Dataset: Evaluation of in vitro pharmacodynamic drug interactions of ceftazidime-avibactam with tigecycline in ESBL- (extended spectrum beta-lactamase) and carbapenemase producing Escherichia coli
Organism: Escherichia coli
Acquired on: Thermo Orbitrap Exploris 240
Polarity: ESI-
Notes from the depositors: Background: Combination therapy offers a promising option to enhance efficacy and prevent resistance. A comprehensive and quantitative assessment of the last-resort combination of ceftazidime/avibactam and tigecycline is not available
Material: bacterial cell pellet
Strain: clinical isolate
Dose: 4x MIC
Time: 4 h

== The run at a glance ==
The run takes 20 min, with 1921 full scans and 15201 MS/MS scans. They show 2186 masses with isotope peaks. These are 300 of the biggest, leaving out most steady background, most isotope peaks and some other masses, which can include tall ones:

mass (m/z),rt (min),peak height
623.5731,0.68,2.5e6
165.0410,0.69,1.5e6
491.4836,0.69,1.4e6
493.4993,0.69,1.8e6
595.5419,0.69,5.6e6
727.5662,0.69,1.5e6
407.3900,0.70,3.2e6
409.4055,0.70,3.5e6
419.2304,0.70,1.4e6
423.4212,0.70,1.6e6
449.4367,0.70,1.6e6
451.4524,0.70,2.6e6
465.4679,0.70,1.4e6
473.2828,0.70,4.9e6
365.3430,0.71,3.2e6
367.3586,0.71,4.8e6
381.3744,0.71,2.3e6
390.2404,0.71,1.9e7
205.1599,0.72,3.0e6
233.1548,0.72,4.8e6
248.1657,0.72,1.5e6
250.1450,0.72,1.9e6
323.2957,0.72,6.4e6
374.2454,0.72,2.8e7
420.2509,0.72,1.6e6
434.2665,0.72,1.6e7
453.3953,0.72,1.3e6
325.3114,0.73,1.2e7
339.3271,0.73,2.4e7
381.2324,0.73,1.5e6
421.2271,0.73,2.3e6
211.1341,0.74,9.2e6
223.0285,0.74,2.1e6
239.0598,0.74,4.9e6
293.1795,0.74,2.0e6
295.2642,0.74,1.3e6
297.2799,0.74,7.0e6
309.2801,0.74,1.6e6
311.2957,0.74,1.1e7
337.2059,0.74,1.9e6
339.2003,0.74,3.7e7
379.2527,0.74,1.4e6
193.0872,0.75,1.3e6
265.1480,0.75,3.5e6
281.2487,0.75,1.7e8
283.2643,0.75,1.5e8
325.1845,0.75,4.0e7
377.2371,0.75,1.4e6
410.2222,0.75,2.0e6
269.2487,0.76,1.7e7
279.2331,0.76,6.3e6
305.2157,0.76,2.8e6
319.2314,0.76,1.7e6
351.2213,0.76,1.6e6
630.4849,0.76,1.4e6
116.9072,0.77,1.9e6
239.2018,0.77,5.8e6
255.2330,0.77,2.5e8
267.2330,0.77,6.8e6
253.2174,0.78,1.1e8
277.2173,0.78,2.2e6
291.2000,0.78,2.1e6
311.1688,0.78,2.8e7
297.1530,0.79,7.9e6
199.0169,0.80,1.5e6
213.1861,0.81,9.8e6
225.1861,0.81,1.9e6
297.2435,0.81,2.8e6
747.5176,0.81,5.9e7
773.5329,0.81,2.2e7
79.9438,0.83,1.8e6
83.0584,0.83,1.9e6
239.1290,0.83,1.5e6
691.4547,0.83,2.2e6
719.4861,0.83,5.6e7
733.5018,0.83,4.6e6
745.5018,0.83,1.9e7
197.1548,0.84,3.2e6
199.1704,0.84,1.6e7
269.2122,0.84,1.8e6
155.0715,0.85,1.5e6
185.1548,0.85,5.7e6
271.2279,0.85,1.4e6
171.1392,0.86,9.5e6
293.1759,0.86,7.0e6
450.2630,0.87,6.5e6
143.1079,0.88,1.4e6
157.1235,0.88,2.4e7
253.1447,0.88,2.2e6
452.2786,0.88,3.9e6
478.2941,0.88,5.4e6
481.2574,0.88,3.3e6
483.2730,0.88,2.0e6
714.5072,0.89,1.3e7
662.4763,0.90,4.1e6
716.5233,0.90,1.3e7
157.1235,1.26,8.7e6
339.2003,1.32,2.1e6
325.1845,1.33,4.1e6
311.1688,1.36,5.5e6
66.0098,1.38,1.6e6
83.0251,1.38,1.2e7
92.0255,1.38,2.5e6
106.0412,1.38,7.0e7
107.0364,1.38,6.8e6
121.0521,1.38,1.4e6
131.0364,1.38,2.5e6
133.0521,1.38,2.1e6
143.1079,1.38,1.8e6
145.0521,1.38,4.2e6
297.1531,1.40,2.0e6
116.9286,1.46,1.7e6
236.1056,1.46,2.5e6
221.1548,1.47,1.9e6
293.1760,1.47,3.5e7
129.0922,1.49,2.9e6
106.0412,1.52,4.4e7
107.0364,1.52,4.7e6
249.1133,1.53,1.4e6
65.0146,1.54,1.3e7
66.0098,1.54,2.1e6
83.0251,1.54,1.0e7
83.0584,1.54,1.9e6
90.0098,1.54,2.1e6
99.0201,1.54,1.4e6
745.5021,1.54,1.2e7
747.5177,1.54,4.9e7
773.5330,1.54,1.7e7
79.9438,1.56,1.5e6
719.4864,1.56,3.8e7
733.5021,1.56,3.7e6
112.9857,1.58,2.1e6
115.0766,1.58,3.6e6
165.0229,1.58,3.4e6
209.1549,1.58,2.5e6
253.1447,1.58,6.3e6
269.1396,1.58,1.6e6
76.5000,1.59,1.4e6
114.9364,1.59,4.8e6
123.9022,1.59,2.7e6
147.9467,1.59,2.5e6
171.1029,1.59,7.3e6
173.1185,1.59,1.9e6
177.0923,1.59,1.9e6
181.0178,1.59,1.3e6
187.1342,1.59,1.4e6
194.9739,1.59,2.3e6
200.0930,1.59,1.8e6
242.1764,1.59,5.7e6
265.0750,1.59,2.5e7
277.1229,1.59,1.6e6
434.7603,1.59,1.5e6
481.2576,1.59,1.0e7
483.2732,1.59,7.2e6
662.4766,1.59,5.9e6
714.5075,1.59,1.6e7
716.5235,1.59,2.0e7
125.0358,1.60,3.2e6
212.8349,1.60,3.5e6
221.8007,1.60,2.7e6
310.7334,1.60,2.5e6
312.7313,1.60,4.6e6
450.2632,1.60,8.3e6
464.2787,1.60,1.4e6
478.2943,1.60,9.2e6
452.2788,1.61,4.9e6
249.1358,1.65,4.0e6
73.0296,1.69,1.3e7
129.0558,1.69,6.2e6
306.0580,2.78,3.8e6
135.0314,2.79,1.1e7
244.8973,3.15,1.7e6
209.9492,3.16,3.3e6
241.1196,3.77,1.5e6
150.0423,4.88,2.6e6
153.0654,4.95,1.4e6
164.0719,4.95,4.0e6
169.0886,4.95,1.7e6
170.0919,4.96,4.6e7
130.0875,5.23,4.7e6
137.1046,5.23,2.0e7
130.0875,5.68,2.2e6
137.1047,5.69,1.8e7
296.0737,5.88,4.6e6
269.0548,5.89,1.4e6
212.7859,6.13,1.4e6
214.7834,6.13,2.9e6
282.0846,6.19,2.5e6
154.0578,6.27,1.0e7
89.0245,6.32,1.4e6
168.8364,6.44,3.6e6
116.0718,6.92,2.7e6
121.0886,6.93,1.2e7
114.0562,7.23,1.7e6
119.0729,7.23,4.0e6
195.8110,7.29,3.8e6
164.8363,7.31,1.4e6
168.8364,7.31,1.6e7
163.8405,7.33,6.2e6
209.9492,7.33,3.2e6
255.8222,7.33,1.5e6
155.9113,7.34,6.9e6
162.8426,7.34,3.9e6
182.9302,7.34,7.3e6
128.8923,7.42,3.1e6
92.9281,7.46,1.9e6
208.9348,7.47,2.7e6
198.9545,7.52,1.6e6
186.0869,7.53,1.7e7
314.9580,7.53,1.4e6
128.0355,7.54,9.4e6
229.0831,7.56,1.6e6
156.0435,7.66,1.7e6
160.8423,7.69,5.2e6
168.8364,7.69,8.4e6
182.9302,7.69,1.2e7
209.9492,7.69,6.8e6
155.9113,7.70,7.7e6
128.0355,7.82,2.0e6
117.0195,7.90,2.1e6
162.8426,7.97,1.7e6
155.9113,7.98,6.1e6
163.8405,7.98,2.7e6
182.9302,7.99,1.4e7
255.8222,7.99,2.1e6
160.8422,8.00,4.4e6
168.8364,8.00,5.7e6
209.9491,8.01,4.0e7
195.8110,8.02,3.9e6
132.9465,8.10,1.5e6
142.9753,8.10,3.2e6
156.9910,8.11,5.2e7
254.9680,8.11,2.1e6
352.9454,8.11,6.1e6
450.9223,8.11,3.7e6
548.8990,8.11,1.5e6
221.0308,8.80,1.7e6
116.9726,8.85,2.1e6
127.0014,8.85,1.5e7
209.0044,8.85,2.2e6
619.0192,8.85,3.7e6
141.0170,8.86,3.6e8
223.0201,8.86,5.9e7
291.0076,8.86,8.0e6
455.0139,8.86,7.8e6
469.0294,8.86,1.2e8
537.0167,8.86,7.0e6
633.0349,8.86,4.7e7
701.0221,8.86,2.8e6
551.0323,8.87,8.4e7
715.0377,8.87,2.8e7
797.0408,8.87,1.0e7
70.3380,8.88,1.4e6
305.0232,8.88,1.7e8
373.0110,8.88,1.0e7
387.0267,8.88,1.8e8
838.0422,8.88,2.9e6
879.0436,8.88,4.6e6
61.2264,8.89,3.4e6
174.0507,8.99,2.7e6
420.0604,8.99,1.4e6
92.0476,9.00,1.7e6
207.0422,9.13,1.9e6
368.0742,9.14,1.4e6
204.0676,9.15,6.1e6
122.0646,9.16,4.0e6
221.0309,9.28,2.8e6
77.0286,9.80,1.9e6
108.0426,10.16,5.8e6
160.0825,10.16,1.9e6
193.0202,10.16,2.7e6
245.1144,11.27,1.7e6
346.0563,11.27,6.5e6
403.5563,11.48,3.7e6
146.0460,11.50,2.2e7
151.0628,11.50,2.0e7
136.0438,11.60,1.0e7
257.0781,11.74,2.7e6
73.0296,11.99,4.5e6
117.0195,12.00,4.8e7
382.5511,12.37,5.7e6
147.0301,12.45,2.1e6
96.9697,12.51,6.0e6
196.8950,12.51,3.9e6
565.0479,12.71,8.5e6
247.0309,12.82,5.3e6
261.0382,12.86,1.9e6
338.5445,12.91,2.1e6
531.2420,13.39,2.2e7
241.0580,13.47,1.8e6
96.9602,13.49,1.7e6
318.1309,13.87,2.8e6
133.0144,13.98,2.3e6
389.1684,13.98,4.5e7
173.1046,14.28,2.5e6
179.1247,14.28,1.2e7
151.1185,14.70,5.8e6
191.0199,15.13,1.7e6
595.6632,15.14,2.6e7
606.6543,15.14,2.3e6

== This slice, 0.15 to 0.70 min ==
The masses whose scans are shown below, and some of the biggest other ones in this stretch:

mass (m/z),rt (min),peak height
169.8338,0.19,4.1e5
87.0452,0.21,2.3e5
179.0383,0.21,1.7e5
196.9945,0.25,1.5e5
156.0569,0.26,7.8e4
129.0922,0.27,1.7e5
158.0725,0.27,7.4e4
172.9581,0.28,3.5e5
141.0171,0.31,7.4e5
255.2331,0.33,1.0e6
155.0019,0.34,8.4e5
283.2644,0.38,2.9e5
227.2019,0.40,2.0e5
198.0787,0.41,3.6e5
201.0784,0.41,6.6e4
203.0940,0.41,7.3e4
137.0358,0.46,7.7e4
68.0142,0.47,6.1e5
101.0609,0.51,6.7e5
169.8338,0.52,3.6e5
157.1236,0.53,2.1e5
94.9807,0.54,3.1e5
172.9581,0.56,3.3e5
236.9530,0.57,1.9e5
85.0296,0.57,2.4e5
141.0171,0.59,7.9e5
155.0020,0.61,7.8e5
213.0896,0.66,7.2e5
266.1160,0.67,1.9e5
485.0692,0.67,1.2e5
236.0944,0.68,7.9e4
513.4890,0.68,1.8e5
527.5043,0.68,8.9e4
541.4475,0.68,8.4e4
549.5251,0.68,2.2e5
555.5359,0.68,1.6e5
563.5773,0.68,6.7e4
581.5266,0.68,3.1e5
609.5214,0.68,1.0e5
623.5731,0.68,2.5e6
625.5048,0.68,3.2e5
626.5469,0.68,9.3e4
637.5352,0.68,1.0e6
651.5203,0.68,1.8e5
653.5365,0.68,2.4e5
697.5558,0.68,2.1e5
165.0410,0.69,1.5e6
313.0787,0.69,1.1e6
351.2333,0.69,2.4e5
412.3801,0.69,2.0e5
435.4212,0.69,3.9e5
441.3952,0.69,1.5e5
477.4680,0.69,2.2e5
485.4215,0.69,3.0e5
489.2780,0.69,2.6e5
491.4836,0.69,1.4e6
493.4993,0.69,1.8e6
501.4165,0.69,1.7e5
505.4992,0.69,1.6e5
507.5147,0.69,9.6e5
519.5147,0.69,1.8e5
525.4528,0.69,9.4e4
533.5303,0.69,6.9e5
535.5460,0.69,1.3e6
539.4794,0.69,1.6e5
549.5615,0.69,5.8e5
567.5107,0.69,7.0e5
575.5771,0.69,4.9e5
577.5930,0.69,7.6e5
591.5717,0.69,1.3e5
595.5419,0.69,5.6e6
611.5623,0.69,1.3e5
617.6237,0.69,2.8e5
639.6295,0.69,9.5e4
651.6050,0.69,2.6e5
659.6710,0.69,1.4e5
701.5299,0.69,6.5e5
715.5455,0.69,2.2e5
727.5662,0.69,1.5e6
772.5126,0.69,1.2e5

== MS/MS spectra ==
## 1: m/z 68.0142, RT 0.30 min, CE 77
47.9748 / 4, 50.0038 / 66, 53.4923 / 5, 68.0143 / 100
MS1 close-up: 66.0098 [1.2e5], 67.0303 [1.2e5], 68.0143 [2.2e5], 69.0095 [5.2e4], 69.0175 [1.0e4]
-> Ion C3H2NO-, likely [M-H]- of C3H3NO; structure open. This scan alone may not settle the call.
Fragment ions:
- 50.0038 C3N-
- 68.0143 C3H2NO- (precursor)

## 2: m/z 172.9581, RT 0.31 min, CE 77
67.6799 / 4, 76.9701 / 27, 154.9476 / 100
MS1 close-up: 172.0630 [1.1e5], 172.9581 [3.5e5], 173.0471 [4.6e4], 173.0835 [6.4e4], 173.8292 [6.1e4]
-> Ion formula C2H5O5S2-; adduct and structure open. This scan alone may not settle the call.
Fragment ions:
- 76.9701 CHO2S-
- 154.9476 C2H3O4S2-

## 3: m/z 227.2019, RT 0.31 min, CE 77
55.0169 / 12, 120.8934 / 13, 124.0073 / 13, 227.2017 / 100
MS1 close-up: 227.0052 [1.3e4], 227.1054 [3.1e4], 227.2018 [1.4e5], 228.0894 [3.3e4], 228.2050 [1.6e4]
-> Ion formula C14H27O2-; adduct and structure open.

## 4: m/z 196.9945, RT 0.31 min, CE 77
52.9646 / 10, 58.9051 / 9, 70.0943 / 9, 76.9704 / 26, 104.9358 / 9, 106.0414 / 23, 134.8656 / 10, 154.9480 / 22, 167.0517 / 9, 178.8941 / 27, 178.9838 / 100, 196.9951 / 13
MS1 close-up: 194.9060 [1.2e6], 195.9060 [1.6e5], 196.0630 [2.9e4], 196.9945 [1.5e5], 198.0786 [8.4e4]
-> Reads as inorganic or metal-containing ion. The spectrum may be mixed.

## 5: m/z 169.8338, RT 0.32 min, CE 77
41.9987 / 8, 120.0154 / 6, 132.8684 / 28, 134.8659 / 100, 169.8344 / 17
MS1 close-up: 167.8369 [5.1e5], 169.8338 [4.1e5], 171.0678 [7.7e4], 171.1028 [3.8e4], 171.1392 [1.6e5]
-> Reads as inorganic or metal-containing ion.

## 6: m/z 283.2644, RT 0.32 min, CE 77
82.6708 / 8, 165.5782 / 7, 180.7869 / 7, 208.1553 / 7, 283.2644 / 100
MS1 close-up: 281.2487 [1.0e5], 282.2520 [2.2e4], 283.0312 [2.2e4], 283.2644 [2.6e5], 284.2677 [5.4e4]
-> Ion formula probably C18H35O2-. This scan alone may not settle the call.

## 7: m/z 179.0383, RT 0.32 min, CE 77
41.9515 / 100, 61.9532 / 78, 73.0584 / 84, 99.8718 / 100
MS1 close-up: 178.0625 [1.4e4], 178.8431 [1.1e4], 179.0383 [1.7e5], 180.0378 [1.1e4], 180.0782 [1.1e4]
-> Reads as inorganic or metal-containing ion.

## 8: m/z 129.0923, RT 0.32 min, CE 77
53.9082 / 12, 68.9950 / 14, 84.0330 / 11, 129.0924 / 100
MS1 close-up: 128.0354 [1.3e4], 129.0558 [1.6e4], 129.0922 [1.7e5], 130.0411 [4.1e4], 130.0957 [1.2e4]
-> Ion formula C7H13O2-; adduct and structure open.

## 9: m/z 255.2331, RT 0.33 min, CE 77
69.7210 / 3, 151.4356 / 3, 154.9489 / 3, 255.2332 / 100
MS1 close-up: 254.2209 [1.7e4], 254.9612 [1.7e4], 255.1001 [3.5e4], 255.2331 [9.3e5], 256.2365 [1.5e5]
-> Ion formula C16H31O2-; adduct and structure open. This scan alone may not settle the call.

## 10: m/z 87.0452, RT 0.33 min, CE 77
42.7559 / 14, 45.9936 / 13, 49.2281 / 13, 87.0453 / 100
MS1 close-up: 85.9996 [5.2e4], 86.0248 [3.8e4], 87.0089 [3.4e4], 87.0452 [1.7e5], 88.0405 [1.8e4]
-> Ion formula probably C4H7O2-. This scan alone may not settle the call.

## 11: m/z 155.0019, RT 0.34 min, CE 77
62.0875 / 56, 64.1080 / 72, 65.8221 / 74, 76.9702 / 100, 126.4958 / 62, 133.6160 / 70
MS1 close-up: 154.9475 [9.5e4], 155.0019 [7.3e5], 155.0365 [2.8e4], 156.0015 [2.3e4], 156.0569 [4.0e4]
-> Ion formula probably C3H7O5S-. This scan alone may not settle the call.

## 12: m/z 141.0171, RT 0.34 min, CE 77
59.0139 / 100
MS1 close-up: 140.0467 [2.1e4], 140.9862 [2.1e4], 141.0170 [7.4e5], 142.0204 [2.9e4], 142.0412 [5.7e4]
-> Reads as salt cluster ion (C4H6O4Na-). This scan alone may not settle the call.

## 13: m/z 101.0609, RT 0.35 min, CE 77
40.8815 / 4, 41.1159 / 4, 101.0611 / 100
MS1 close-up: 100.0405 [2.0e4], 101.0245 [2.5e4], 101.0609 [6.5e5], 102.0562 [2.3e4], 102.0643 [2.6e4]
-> Ion formula C5H9O2-; adduct and structure open. This scan alone may not settle the call.

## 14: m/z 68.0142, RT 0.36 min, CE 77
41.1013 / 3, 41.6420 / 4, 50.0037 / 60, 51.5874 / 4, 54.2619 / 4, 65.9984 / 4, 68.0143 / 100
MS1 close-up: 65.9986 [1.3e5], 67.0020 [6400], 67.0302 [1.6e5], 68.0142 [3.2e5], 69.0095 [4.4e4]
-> Ion C3H2NO-, likely [M-H]- of C3H3NO; structure open. This scan alone may not settle the call.
Fragment ions:
- 50.0037 C3N-
- 68.0143 C3H2NO- (precursor)

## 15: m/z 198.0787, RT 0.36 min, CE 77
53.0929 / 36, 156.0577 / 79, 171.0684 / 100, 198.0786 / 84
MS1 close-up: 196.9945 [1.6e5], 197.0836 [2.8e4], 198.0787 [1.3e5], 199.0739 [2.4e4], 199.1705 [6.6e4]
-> Ion C10H8N5-, likely [M-H]- of C10H9N5; structure open.
Fragment ions:
- 156.0577 C9H6N3-
- 171.0684 C9H7N4-
- 198.0786 C10H8N5- (precursor)

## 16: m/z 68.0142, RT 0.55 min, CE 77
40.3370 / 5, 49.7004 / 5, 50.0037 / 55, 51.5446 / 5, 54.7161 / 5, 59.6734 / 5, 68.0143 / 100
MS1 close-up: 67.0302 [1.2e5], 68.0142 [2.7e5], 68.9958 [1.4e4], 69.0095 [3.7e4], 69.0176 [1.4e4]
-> Ion C3H2NO-, likely [M-H]- of C3H3NO; structure open. This scan alone may not settle the call.
Fragment ions:
- 50.0037 C3N-
- 68.0143 C3H2NO- (precursor)

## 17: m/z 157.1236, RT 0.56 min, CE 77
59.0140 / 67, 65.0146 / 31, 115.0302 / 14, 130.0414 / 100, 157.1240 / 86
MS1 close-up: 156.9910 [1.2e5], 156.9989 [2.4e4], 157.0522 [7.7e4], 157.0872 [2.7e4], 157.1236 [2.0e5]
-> Ion C9H17O2-, likely [M-H]- of C9H18O2; structure open. The spectrum may be mixed.

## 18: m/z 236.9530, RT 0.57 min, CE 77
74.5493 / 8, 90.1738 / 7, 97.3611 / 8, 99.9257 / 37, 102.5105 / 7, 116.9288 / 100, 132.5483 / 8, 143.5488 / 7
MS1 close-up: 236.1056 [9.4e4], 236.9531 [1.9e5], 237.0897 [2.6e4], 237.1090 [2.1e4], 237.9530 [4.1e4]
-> Reads as inorganic or metal-containing ion. This scan alone may not settle the call.

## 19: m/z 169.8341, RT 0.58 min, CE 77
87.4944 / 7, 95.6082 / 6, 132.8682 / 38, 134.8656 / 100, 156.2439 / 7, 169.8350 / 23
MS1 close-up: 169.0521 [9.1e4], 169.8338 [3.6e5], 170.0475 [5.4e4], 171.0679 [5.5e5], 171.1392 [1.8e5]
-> Reads as inorganic or metal-containing ion. This scan alone may not settle the call.

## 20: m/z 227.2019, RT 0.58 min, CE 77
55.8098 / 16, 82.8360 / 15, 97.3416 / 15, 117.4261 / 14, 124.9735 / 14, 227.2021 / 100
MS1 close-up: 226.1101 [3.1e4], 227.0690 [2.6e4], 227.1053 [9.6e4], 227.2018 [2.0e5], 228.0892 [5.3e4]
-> Ion formula C14H27O2-; adduct and structure open. This scan alone may not settle the call.

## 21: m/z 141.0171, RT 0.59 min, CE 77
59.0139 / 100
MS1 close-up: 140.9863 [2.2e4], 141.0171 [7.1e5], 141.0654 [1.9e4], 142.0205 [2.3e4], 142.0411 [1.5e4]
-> Ion formula probably C4H6NaO4-. This ion alone may not settle the call.
Fragment ions:
- 59.0139 C2H3O2-

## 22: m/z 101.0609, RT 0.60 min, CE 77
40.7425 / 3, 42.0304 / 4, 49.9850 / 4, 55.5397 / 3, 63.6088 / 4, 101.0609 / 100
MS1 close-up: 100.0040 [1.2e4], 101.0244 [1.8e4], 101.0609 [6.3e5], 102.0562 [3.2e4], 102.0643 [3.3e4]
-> Ion formula probably C5H9O2-. This scan alone may not settle the call.

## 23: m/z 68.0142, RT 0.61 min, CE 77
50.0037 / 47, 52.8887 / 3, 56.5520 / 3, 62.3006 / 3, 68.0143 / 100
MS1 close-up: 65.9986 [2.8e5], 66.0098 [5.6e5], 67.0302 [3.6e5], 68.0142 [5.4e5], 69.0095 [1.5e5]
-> Ion C3H2NO-, likely [M-H]- of C3H3NO; structure open. This scan alone may not settle the call.
Fragment ions:
- 50.0037 C3N-
- 68.0143 C3H2NO- (precursor)
Chance of each structure for C3H3NO [M-H]-:
- 0.12 2-aminocycloprop-2-en-1-one, Nc1cc1=O
- 0.05 Propiolamide, C#CC(N)=O
- 0.03 2-hydroxyprop-2-enenitrile, C=C(O)C#N
- 0.80 none of these

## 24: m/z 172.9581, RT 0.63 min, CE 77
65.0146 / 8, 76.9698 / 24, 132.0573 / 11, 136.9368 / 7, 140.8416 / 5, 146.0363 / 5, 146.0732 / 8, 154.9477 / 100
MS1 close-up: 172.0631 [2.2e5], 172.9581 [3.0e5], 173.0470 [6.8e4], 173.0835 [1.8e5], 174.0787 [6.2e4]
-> Mass differences fit H2O to 154.9477. Formula candidates: C5H2ClN2OS-, score 0.22. The spectrum may be mixed.

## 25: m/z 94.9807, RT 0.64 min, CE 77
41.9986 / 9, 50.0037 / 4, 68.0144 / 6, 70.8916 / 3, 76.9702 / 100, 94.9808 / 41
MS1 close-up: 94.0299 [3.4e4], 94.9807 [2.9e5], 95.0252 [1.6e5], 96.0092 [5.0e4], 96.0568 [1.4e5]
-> Ion formula CH3O3S-; adduct and structure open. This scan alone may not settle the call.
Fragment ions:
- 76.9702 CHO2S-
- 94.9808 CH3O3S- (precursor)
Chance of each structure for CH4O3S [M-H]-:
- 0.26 Methanesulfonic acid, CS(=O)(=O)O
- 0.03 C=S(=O)(O)O
- 0.71 none of these

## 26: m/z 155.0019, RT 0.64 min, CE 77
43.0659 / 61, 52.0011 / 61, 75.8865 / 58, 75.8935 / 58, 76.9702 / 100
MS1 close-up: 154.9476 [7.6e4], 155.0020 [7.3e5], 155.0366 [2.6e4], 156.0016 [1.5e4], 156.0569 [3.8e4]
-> Ion formula probably C3H7O5S-. This scan alone may not settle the call.

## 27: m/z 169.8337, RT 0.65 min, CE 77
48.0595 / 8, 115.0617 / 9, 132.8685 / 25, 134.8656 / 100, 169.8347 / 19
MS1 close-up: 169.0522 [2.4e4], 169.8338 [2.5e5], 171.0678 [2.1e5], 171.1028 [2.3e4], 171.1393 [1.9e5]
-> Reads as inorganic or metal-containing ion. This scan alone may not settle the call.

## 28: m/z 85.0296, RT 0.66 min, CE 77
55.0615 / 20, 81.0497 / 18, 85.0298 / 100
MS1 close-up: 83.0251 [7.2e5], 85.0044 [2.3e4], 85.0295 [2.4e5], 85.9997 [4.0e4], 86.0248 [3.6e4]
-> Ion formula probably C4H5O2-. This scan alone may not settle the call.

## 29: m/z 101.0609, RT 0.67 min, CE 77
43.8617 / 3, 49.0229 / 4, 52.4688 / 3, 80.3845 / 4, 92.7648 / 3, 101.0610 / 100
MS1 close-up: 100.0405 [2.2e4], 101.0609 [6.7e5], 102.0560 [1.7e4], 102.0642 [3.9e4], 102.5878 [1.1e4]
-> Ion formula C5H9O2-; adduct and structure open. This scan alone may not settle the call.

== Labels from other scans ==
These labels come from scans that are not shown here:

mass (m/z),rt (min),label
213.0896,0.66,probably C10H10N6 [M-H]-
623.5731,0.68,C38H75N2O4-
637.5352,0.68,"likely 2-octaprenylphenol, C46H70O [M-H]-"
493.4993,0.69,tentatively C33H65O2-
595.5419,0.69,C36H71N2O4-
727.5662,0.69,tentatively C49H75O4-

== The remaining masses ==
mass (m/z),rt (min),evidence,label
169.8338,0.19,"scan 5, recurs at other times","probably an inorganic or metal-containing ion (perhaps background, or a peak's tail)"
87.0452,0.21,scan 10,tentatively C4H7O2-
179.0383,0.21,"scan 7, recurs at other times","probably an inorganic or metal-containing ion (perhaps background, or a peak's tail)"
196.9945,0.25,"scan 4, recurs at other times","probably an inorganic or metal-containing ion (perhaps background, or a peak's tail)"
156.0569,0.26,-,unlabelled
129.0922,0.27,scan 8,probably C7H13O2-
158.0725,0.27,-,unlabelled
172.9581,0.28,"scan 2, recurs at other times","probably C2H5O5S2- (perhaps background, or a peak's tail)"
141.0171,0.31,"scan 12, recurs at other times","probably a salt cluster ion (perhaps background, or a peak's tail)"
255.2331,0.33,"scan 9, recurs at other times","probably C16H31O2- (perhaps background, or a peak's tail)"
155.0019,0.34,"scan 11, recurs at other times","tentatively C3H7O5S- (perhaps background, or a peak's tail)"
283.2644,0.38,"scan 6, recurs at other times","tentatively C18H35O2- (perhaps background, or a peak's tail)"
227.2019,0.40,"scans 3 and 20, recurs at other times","probably C14H27O2- (perhaps background, or a peak's tail)"
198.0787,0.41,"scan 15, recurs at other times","probably C10H9N5 [M-H]- (perhaps background, or a peak's tail)"
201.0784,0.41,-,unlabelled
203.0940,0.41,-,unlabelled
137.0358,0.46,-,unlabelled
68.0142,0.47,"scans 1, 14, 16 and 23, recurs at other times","probably C3H3NO [M-H]- (perhaps background, or a peak's tail)"
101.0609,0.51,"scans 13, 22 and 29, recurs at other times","probably C5H9O2- (perhaps background, or a peak's tail)"
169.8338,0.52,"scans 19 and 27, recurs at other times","probably an inorganic or metal-containing ion (perhaps background, or a peak's tail)"
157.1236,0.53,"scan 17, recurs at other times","probably C9H18O2 [M-H]- (the spectrum may be mixed) (perhaps background, or a peak's tail)"
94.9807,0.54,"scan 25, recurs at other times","probably CH3O3S- (perhaps background, or a peak's tail)"
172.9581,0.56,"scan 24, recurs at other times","unlabelled (perhaps background, or a peak's tail)"
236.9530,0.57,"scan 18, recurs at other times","probably an inorganic or metal-containing ion (perhaps background, or a peak's tail)"
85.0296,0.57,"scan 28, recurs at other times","tentatively C4H5O2- (perhaps background, or a peak's tail)"
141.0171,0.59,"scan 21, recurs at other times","tentatively C4H6NaO4- (perhaps background, or a peak's tail)"
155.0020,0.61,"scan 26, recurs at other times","tentatively C3H7O5S- (perhaps background, or a peak's tail)"
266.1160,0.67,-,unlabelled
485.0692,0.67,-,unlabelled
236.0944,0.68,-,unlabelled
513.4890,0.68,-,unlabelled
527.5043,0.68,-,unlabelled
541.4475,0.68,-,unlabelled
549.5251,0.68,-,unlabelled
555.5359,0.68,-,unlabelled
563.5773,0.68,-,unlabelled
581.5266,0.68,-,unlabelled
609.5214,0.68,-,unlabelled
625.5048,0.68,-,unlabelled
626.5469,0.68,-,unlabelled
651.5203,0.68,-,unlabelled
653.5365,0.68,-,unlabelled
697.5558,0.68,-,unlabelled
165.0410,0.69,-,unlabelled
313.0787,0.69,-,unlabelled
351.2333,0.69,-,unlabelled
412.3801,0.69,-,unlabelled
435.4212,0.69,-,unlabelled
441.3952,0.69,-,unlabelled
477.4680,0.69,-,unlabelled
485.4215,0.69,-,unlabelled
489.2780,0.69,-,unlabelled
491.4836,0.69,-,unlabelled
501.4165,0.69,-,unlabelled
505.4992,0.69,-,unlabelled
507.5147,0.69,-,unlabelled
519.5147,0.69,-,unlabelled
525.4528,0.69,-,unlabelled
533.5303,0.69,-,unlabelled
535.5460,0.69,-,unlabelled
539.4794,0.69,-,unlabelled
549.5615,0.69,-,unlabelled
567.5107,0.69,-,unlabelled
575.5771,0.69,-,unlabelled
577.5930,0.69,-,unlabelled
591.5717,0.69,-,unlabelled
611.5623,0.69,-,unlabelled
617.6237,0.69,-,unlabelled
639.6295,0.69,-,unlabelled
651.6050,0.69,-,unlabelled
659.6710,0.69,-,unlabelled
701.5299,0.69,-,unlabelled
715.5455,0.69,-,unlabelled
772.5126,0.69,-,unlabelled